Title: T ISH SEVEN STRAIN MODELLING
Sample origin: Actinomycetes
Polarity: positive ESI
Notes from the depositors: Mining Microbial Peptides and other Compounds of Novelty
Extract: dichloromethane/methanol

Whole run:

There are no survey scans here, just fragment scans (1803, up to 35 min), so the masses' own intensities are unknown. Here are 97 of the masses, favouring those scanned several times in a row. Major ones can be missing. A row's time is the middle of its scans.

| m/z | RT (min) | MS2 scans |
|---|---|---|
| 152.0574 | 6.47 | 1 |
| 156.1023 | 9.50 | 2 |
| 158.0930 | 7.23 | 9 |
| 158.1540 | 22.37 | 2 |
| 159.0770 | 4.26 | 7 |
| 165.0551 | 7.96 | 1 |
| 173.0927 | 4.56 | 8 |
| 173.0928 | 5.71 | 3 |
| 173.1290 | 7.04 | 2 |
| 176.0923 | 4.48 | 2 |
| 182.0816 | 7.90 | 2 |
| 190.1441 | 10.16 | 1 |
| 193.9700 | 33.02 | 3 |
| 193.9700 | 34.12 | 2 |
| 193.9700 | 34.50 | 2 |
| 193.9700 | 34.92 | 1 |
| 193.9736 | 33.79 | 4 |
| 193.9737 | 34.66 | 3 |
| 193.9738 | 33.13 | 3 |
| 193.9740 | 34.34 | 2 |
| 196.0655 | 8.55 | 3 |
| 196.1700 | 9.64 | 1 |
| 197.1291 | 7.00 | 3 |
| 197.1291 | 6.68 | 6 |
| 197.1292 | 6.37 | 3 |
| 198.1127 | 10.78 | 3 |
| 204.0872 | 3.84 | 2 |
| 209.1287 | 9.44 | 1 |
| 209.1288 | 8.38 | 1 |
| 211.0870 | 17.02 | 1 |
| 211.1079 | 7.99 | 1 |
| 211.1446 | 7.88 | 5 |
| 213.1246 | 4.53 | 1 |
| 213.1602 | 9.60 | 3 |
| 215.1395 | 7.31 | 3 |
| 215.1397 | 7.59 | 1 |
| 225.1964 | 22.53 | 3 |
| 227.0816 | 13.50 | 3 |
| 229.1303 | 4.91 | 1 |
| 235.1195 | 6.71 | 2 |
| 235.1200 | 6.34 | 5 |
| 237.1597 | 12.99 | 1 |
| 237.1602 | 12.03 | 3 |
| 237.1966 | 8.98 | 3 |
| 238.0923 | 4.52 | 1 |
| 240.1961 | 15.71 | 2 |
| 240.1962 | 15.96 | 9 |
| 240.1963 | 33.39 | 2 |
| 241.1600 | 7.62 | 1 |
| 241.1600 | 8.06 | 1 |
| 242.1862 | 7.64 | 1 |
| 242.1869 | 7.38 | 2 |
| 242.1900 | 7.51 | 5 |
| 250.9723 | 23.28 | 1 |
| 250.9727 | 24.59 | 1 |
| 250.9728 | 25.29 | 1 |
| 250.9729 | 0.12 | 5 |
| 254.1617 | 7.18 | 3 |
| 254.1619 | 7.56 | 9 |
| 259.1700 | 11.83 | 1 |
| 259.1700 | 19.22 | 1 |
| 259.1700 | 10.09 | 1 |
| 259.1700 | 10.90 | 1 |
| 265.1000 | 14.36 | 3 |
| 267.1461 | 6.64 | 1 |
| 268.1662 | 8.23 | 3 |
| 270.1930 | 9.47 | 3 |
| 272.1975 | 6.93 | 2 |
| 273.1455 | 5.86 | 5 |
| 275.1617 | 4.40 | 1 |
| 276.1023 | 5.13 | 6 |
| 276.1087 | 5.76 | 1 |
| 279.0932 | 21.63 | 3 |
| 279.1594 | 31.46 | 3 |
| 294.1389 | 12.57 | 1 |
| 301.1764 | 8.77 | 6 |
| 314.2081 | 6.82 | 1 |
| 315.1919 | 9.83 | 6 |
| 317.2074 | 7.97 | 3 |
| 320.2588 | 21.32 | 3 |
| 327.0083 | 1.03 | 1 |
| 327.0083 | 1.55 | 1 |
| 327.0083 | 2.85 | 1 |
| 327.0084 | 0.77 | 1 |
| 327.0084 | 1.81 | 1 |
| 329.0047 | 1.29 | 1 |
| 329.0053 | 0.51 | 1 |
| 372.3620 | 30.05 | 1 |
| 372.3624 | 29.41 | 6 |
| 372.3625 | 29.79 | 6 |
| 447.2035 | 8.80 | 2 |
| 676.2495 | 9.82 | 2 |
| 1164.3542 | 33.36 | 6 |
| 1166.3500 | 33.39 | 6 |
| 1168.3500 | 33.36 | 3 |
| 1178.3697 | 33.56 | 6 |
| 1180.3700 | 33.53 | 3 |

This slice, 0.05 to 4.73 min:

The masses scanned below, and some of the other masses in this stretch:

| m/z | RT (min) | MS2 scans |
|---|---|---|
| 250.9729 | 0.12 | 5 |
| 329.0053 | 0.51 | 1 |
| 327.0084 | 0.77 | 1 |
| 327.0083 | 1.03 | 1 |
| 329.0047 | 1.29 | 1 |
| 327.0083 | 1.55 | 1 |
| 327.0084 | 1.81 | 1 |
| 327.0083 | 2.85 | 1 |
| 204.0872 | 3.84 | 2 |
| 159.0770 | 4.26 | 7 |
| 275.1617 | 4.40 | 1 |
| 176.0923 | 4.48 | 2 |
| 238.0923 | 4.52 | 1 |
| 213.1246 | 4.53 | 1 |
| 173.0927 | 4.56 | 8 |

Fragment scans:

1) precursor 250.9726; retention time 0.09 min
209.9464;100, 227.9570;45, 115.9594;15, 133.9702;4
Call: Likely inorganic or metal-containing ion. (p = 0.80)

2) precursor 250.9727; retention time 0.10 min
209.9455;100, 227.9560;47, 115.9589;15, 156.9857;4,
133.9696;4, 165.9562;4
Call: Likely inorganic or metal-containing ion. (p = 0.80)

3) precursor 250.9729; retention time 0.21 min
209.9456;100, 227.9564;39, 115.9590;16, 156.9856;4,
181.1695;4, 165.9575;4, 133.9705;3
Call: Likely inorganic or metal-containing ion. (p = 0.80)

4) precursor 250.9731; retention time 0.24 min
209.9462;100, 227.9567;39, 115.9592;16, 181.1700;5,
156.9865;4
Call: Likely inorganic or metal-containing ion. (p = 0.80)

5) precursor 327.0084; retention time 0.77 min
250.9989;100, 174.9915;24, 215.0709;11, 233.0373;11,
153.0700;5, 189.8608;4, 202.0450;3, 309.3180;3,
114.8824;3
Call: Ion formula probably C9H19Cl3O4P+. (p = 0.57)

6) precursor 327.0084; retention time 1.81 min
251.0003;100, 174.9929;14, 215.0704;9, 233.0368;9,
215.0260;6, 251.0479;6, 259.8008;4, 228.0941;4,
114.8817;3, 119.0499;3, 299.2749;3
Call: Ion formula probably C9H19Cl3O4P+.

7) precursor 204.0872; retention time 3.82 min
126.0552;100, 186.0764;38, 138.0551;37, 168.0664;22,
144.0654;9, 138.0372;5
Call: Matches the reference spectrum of N-acetylglucosamine. Formula C8H15NO6, ion [M+H-H2O]+, structure CC(=O)NC1C(O)OC(CO)C(O)C1O. Alternative with the same formula: N-Acetyl-D-Mannosamine (CC(O)=NC(C=O)C(O)C(O)C(O)CO).
Fragment ions:
  186.0764 C8H12NO4+ loss of H2O
  168.0664 C8H10NO3+ loss of 2 H2O
  144.0654 C6H10NO3+ loss of C2H4O2
  138.0551 C7H8NO2+
  126.0552 C6H8NO2+ loss of C2H6O3

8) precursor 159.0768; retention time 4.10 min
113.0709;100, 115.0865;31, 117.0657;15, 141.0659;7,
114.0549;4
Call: C6H11N2O3+; most likely C6H10N2O3 as [M+H]+. No structure assigned. (p = 0.70).
Fragment ions:
  141.0659 C6H9N2O2+ loss of H2O
  117.0657 C4H9N2O2+ loss of C2H2O
  115.0865 C5H11N2O+ loss of CO2
  114.0549 C5H8NO2+ loss of CH3NO
  113.0709 C5H9N2O+ loss of CH2O2

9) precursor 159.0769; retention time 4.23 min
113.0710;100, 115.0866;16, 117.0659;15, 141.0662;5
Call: C6H11N2O3+; most likely C6H10N2O3 as [M+H]+. No structure assigned. (p = 0.90). Likely class: Carboxylic acids and derivatives.
Possible structures for C6H10N2O3 [M+H]+ (probability):
  5-hydroxyectoine, CC1=NC(C(=O)O)C(O)CN1, p=0.47
  5-hydroxy-2-methylidene-1,3-diazinane-4-carboxylic acid, C=C1NCC(O)C(C(=O)O)N1, p=0.08
  not listed, p=0.45
Fragment ions:
  141.0662 C6H9N2O2+ loss of H2O
  117.0659 C4H9N2O2+ loss of C2H2O
  115.0866 C5H11N2O+ loss of CO2
  113.0710 C5H9N2O+ loss of CH2O2

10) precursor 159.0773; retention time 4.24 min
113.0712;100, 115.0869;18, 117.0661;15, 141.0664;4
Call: C6H11N2O3+; most likely C6H10N2O3 as [M+H]+. No structure assigned. (p = 0.89).
Possible structures for C6H10N2O3 [M+H]+ (probability):
  5-hydroxyectoine, CC1=NC(C(=O)O)C(O)CN1, p=0.43
  5-hydroxy-2-methylidene-1,3-diazinane-4-carboxylic acid, C=C1NCC(O)C(C(=O)O)N1, p=0.13
  not listed, p=0.44
Fragment ions:
  141.0664 C6H9N2O2+ loss of H2O
  117.0661 C4H9N2O2+ loss of C2H2O
  115.0869 C5H11N2O+ loss of CO2
  113.0712 C5H9N2O+ loss of CH2O2

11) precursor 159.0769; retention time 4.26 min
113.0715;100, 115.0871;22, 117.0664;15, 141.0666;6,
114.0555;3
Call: C6H11N2O3+; most likely C6H10N2O3 as [M+H]+. No structure assigned. (p = 0.90). Likely class: Carboxylic acids and derivatives.
Possible structures for C6H10N2O3 [M+H]+ (probability):
  5-hydroxyectoine, CC1=NC(C(=O)O)C(O)CN1, p=0.14
  5-hydroxy-2-methylidene-1,3-diazinane-4-carboxylic acid, C=C1NCC(O)C(C(=O)O)N1, p=0.09
  not listed, p=0.77
Fragment ions:
  141.0666 C6H9N2O2+ loss of H2O
  117.0664 C4H9N2O2+ loss of C2H2O
  115.0871 C5H11N2O+ loss of CO2
  113.0715 C5H9N2O+ loss of CH2O2

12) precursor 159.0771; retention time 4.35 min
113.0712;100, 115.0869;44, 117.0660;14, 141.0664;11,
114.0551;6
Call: The ion is C6H11N2O3+. (p = 1.00).
Fragment ions:
  141.0664 C6H9N2O2+ loss of H2O
  117.0660 C4H9N2O2+ loss of C2H2O
  115.0869 C5H11N2O+ loss of CO2
  114.0551 C5H8NO2+ loss of CH3NO
  113.0712 C5H9N2O+ loss of CH2O2

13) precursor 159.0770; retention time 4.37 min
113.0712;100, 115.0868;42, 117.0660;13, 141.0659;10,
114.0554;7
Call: The ion is C6H11N2O3+. (p = 1.00).
Fragment ions:
  141.0659 C6H9N2O2+ loss of H2O
  117.0660 C4H9N2O2+ loss of C2H2O
  115.0868 C5H11N2O+ loss of CO2
  114.0554 C5H8NO2+ loss of CH3NO
  113.0712 C5H9N2O+ loss of CH2O2

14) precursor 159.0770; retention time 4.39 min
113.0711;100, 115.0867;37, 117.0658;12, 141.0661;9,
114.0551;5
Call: C6H11N2O3+; most likely C6H10N2O3 as [M+H]+. No structure assigned. (p = 0.89).
Fragment ions:
  141.0661 C6H9N2O2+ loss of H2O
  117.0658 C4H9N2O2+ loss of C2H2O
  115.0867 C5H11N2O+ loss of CO2
  114.0551 C5H8NO2+ loss of CH3NO
  113.0711 C5H9N2O+ loss of CH2O2

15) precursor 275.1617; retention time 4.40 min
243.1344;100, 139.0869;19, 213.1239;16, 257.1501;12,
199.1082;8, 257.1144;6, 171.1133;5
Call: Precursor loses H2O to 257.1501, CH4O to 243.1344. Ranked ion formulas (unconfirmed): C12H23N2O5+, score 0.67; C15H24NaO3+, score 0.14. The first would be C12H22N2O5 as [M+H]+. Assuming C12H23N2O5+: fragment formulas: 257.1501 C12H21N2O4+, 243.1344 C11H19N2O4+, 213.1239 C10H17N2O3+, 199.1082 C9H15N2O3+, 171.1133 C8H15N2O2+, 139.0869 C7H11N2O+.

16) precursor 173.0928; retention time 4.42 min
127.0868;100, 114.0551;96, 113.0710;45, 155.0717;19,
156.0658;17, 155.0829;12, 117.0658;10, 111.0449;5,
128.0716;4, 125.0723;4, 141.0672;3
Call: C7H13N2O3+; most likely C7H12N2O3 as [M+H]+. No structure assigned. (p = 0.82).
Possible structures for C7H12N2O3 [M+H]+ (probability):
  4-amino-4-oxo-2-(prop-2-enylamino)butanoic acid, C=CCNC(CC(N)=O)C(=O)O, p=0.07
  Glycyl-L-proline, NCC(=O)N1CCCC1C(=O)O, p=0.04
  not listed, p=0.89
Fragment ions:
  156.0658 C7H10NO3+ loss of NH3
  128.0716 C6H10NO2+ loss of CH3NO
  127.0868 C6H11N2O+ loss of CH2O2
  117.0658 C4H9N2O2+ loss of C3H4O
  114.0551 C5H8NO2+ loss of C2H5NO
  113.0710 C5H9N2O+ loss of C2H4O2
  111.0449 C6H7O2+ loss of CH6N2O

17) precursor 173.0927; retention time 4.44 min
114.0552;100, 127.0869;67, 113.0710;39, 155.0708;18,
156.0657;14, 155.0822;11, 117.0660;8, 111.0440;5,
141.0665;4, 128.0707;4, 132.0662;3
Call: C7H13N2O3+; most likely C7H12N2O3 as [M+H]+. No structure assigned. (p = 0.82). Likely class: Carboxylic acids and derivatives.
Possible structures for C7H12N2O3 [M+H]+ (probability):
  4-amino-4-oxo-2-(prop-2-enylamino)butanoic acid, C=CCNC(CC(N)=O)C(=O)O, p=0.07
  Glycyl-L-proline, NCC(=O)N1CCCC1C(=O)O, p=0.04
  not listed, p=0.89
Fragment ions:
  156.0657 C7H10NO3+ loss of NH3
  155.0822 C7H11N2O2+ loss of H2O
  141.0665 C6H9N2O2+ loss of CH4O
  128.0707 C6H10NO2+ loss of CH3NO
  127.0869 C6H11N2O+ loss of CH2O2
  117.0660 C4H9N2O2+ loss of C3H4O
  114.0552 C5H8NO2+ loss of C2H5NO
  113.0710 C5H9N2O+ loss of C2H4O2
  111.0440 C6H7O2+ loss of CH6N2O

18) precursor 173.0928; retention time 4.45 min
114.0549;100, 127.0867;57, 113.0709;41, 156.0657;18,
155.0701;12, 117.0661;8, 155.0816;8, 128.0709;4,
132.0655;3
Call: C7H13N2O3+; most likely C7H12N2O3 as [M+H]+. No structure assigned. (p = 0.82).
Possible structures for C7H12N2O3 [M+H]+ (probability):
  4-amino-4-oxo-2-(prop-2-enylamino)butanoic acid, C=CCNC(CC(N)=O)C(=O)O, p=0.07
  Glycyl-L-proline, NCC(=O)N1CCCC1C(=O)O, p=0.04
  not listed, p=0.89
Fragment ions:
  156.0657 C7H10NO3+ loss of NH3
  155.0816 C7H11N2O2+ loss of H2O
  128.0709 C6H10NO2+ loss of CH3NO
  127.0867 C6H11N2O+ loss of CH2O2
  117.0661 C4H9N2O2+ loss of C3H4O
  114.0549 C5H8NO2+ loss of C2H5NO
  113.0709 C5H9N2O+ loss of C2H4O2

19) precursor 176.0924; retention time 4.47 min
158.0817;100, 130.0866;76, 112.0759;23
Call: [M+H]+ of C7H13NO4; best candidate, uncertain: 2-aminoheptanedioic acid, NC(CCCCC(=O)O)C(=O)O. (p = 0.62). Likely class: Carboxylic acids and derivatives.
Possible structures for C7H13NO4 [M+H]+ (probability):
  2-aminoheptanedioic acid, NC(CCCCC(=O)O)C(=O)O, p=0.62
  not listed, p=0.38
Fragment ions:
  158.0817 C7H12NO3+ loss of H2O
  130.0866 C6H12NO2+ loss of CH2O2
  112.0759 C6H10NO+ loss of CH2O2 + H2O

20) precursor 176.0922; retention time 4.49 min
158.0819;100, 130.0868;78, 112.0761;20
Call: C7H14NO4+; most likely C7H13NO4 as [M+H]+. No structure assigned. (p = 0.94).
Possible structures for C7H13NO4 [M+H]+ (probability):
  2-(dimethylamino)pentanedioic acid, CN(C)C(CCC(=O)O)C(=O)O, p=0.18
  2-(ethylamino)pentanedioic acid, CCNC(CCC(=O)O)C(=O)O, p=0.03
  not listed, p=0.79
Fragment ions:
  158.0819 C7H12NO3+ loss of H2O
  130.0868 C6H12NO2+ loss of CH2O2
  112.0761 C6H10NO+ loss of CH2O2 + H2O

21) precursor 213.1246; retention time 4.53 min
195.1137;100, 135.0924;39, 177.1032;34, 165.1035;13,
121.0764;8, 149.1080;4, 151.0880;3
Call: C10H17N2O3+; most likely C10H16N2O3 as [M+H]+. No structure assigned. (p = 0.96).
Fragment ions:
  195.1137 C10H15N2O2+ loss of H2O
  177.1032 C10H13N2O+ loss of 2 H2O
  149.1080 C9H13N2+ loss of CH2O2 + H2O
  135.0924 C8H11N2+ loss of C2H6O3
  121.0764 C7H9N2+ loss of C3H8O3

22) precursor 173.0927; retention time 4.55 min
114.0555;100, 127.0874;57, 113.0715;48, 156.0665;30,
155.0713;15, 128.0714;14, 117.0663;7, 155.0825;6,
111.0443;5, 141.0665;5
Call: C7H13N2O3+; most likely C7H12N2O3 as [M+H]+. No structure assigned. (p = 0.82).
Possible structures for C7H12N2O3 [M+H]+ (probability):
  4-amino-4-oxo-2-(prop-2-enylamino)butanoic acid, C=CCNC(CC(N)=O)C(=O)O, p=0.07
  Glycyl-L-proline, NCC(=O)N1CCCC1C(=O)O, p=0.04
  not listed, p=0.89
Fragment ions:
  155.0825 C7H11N2O2+ loss of H2O
  141.0665 C6H9N2O2+ loss of CH4O
  128.0714 C6H10NO2+ loss of CH3NO
  127.0874 C6H11N2O+ loss of CH2O2
  117.0663 C4H9N2O2+ loss of C3H4O
  114.0555 C5H8NO2+ loss of C2H5NO
  113.0715 C5H9N2O+ loss of C2H4O2
  111.0443 C6H7O2+ loss of CH6N2O

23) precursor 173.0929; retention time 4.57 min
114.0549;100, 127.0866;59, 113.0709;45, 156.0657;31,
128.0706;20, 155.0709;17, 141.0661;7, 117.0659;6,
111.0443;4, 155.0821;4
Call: C7H13N2O3+; most likely C7H12N2O3 as [M+H]+. No structure assigned. (p = 0.82).
Possible structures for C7H12N2O3 [M+H]+ (probability):
  4-amino-4-oxo-2-(prop-2-enylamino)butanoic acid, C=CCNC(CC(N)=O)C(=O)O, p=0.07
  Glycyl-L-proline, NCC(=O)N1CCCC1C(=O)O, p=0.04
  not listed, p=0.89
Fragment ions:
  156.0657 C7H10NO3+ loss of NH3
  141.0661 C6H9N2O2+ loss of CH4O
  128.0706 C6H10NO2+ loss of CH3NO
  127.0866 C6H11N2O+ loss of CH2O2
  117.0659 C4H9N2O2+ loss of C3H4O
  114.0549 C5H8NO2+ loss of C2H5NO
  113.0709 C5H9N2O+ loss of C2H4O2
  111.0443 C6H7O2+ loss of CH6N2O

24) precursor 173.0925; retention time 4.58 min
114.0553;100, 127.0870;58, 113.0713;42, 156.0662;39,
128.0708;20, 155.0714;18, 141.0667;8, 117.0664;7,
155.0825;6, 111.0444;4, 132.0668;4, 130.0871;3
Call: C7H13N2O3+; most likely C7H12N2O3 as [M+H]+. No structure assigned. (p = 0.82).
Possible structures for C7H12N2O3 [M+H]+ (probability):
  4-amino-4-oxo-2-(prop-2-enylamino)butanoic acid, C=CCNC(CC(N)=O)C(=O)O, p=0.07
  Glycyl-L-proline, NCC(=O)N1CCCC1C(=O)O, p=0.04
  not listed, p=0.89
Fragment ions:
  156.0662 C7H10NO3+ loss of NH3
  155.0825 C7H11N2O2+ loss of H2O
  141.0667 C6H9N2O2+ loss of CH4O
  128.0708 C6H10NO2+ loss of CH3NO
  127.0870 C6H11N2O+ loss of CH2O2
  117.0664 C4H9N2O2+ loss of C3H4O
  114.0553 C5H8NO2+ loss of C2H5NO
  113.0713 C5H9N2O+ loss of C2H4O2
  111.0444 C6H7O2+ loss of CH6N2O

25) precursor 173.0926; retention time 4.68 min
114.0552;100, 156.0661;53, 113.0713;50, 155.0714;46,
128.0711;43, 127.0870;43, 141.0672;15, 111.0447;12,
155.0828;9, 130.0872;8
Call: C7H13N2O3+; most likely C7H12N2O3 as [M+H]+. No structure assigned. (p = 0.82).
Possible structures for C7H12N2O3 [M+H]+ (probability):
  4-amino-4-oxo-2-(prop-2-enylamino)butanoic acid, C=CCNC(CC(N)=O)C(=O)O, p=0.07
  Glycyl-L-proline, NCC(=O)N1CCCC1C(=O)O, p=0.04
  not listed, p=0.89
Fragment ions:
  156.0661 C7H10NO3+ loss of NH3
  130.0872 C6H12NO2+ loss of HNCO
  128.0711 C6H10NO2+ loss of CH3NO
  127.0870 C6H11N2O+ loss of CH2O2
  114.0552 C5H8NO2+ loss of C2H5NO
  113.0713 C5H9N2O+ loss of C2H4O2
  111.0447 C6H7O2+ loss of CH6N2O

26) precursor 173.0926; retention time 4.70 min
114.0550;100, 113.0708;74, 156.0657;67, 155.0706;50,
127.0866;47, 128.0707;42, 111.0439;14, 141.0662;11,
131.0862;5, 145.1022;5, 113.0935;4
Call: C7H13N2O3+; most likely C7H12N2O3 as [M+H]+. No structure assigned. (p = 0.82).
Possible structures for C7H12N2O3 [M+H]+ (probability):
  4-amino-4-oxo-2-(prop-2-enylamino)butanoic acid, C=CCNC(CC(N)=O)C(=O)O, p=0.07
  Glycyl-L-proline, NCC(=O)N1CCCC1C(=O)O, p=0.04
  not listed, p=0.89
Fragment ions:
  156.0657 C7H10NO3+ loss of NH3
  141.0662 C6H9N2O2+ loss of CH4O
  128.0707 C6H10NO2+ loss of CH3NO
  127.0866 C6H11N2O+ loss of CH2O2
  114.0550 C5H8NO2+ loss of C2H5NO
  113.0708 C5H9N2O+ loss of C2H4O2
  111.0439 C6H7O2+ loss of CH6N2O

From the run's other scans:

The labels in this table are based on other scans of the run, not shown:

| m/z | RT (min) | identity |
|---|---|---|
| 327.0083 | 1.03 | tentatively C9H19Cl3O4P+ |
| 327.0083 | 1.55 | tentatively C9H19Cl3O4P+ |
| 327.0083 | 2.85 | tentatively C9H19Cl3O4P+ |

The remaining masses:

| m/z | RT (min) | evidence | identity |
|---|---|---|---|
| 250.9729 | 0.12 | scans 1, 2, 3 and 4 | probably an inorganic or metal-containing ion |
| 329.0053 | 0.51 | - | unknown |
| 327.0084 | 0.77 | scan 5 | tentatively C9H19Cl3O4P+ |
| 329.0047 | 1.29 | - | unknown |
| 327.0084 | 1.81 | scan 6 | tentatively C9H19Cl3O4P+ |
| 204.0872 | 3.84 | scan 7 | putatively N-acetylglucosamine or an isomer, C8H15NO6 [M+H-H2O]+ |
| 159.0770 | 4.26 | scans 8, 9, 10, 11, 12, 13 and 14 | probably C6H10N2O3 [M+H]+ |
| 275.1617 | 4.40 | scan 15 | unknown |
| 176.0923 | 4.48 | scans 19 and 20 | tentatively 2-aminoheptanedioic acid, C7H13NO4 [M+H]+ |
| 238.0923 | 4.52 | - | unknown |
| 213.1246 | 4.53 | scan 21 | probably C10H16N2O3 [M+H]+ |
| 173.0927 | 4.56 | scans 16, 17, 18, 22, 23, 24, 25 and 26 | probably C7H12N2O3 [M+H]+ |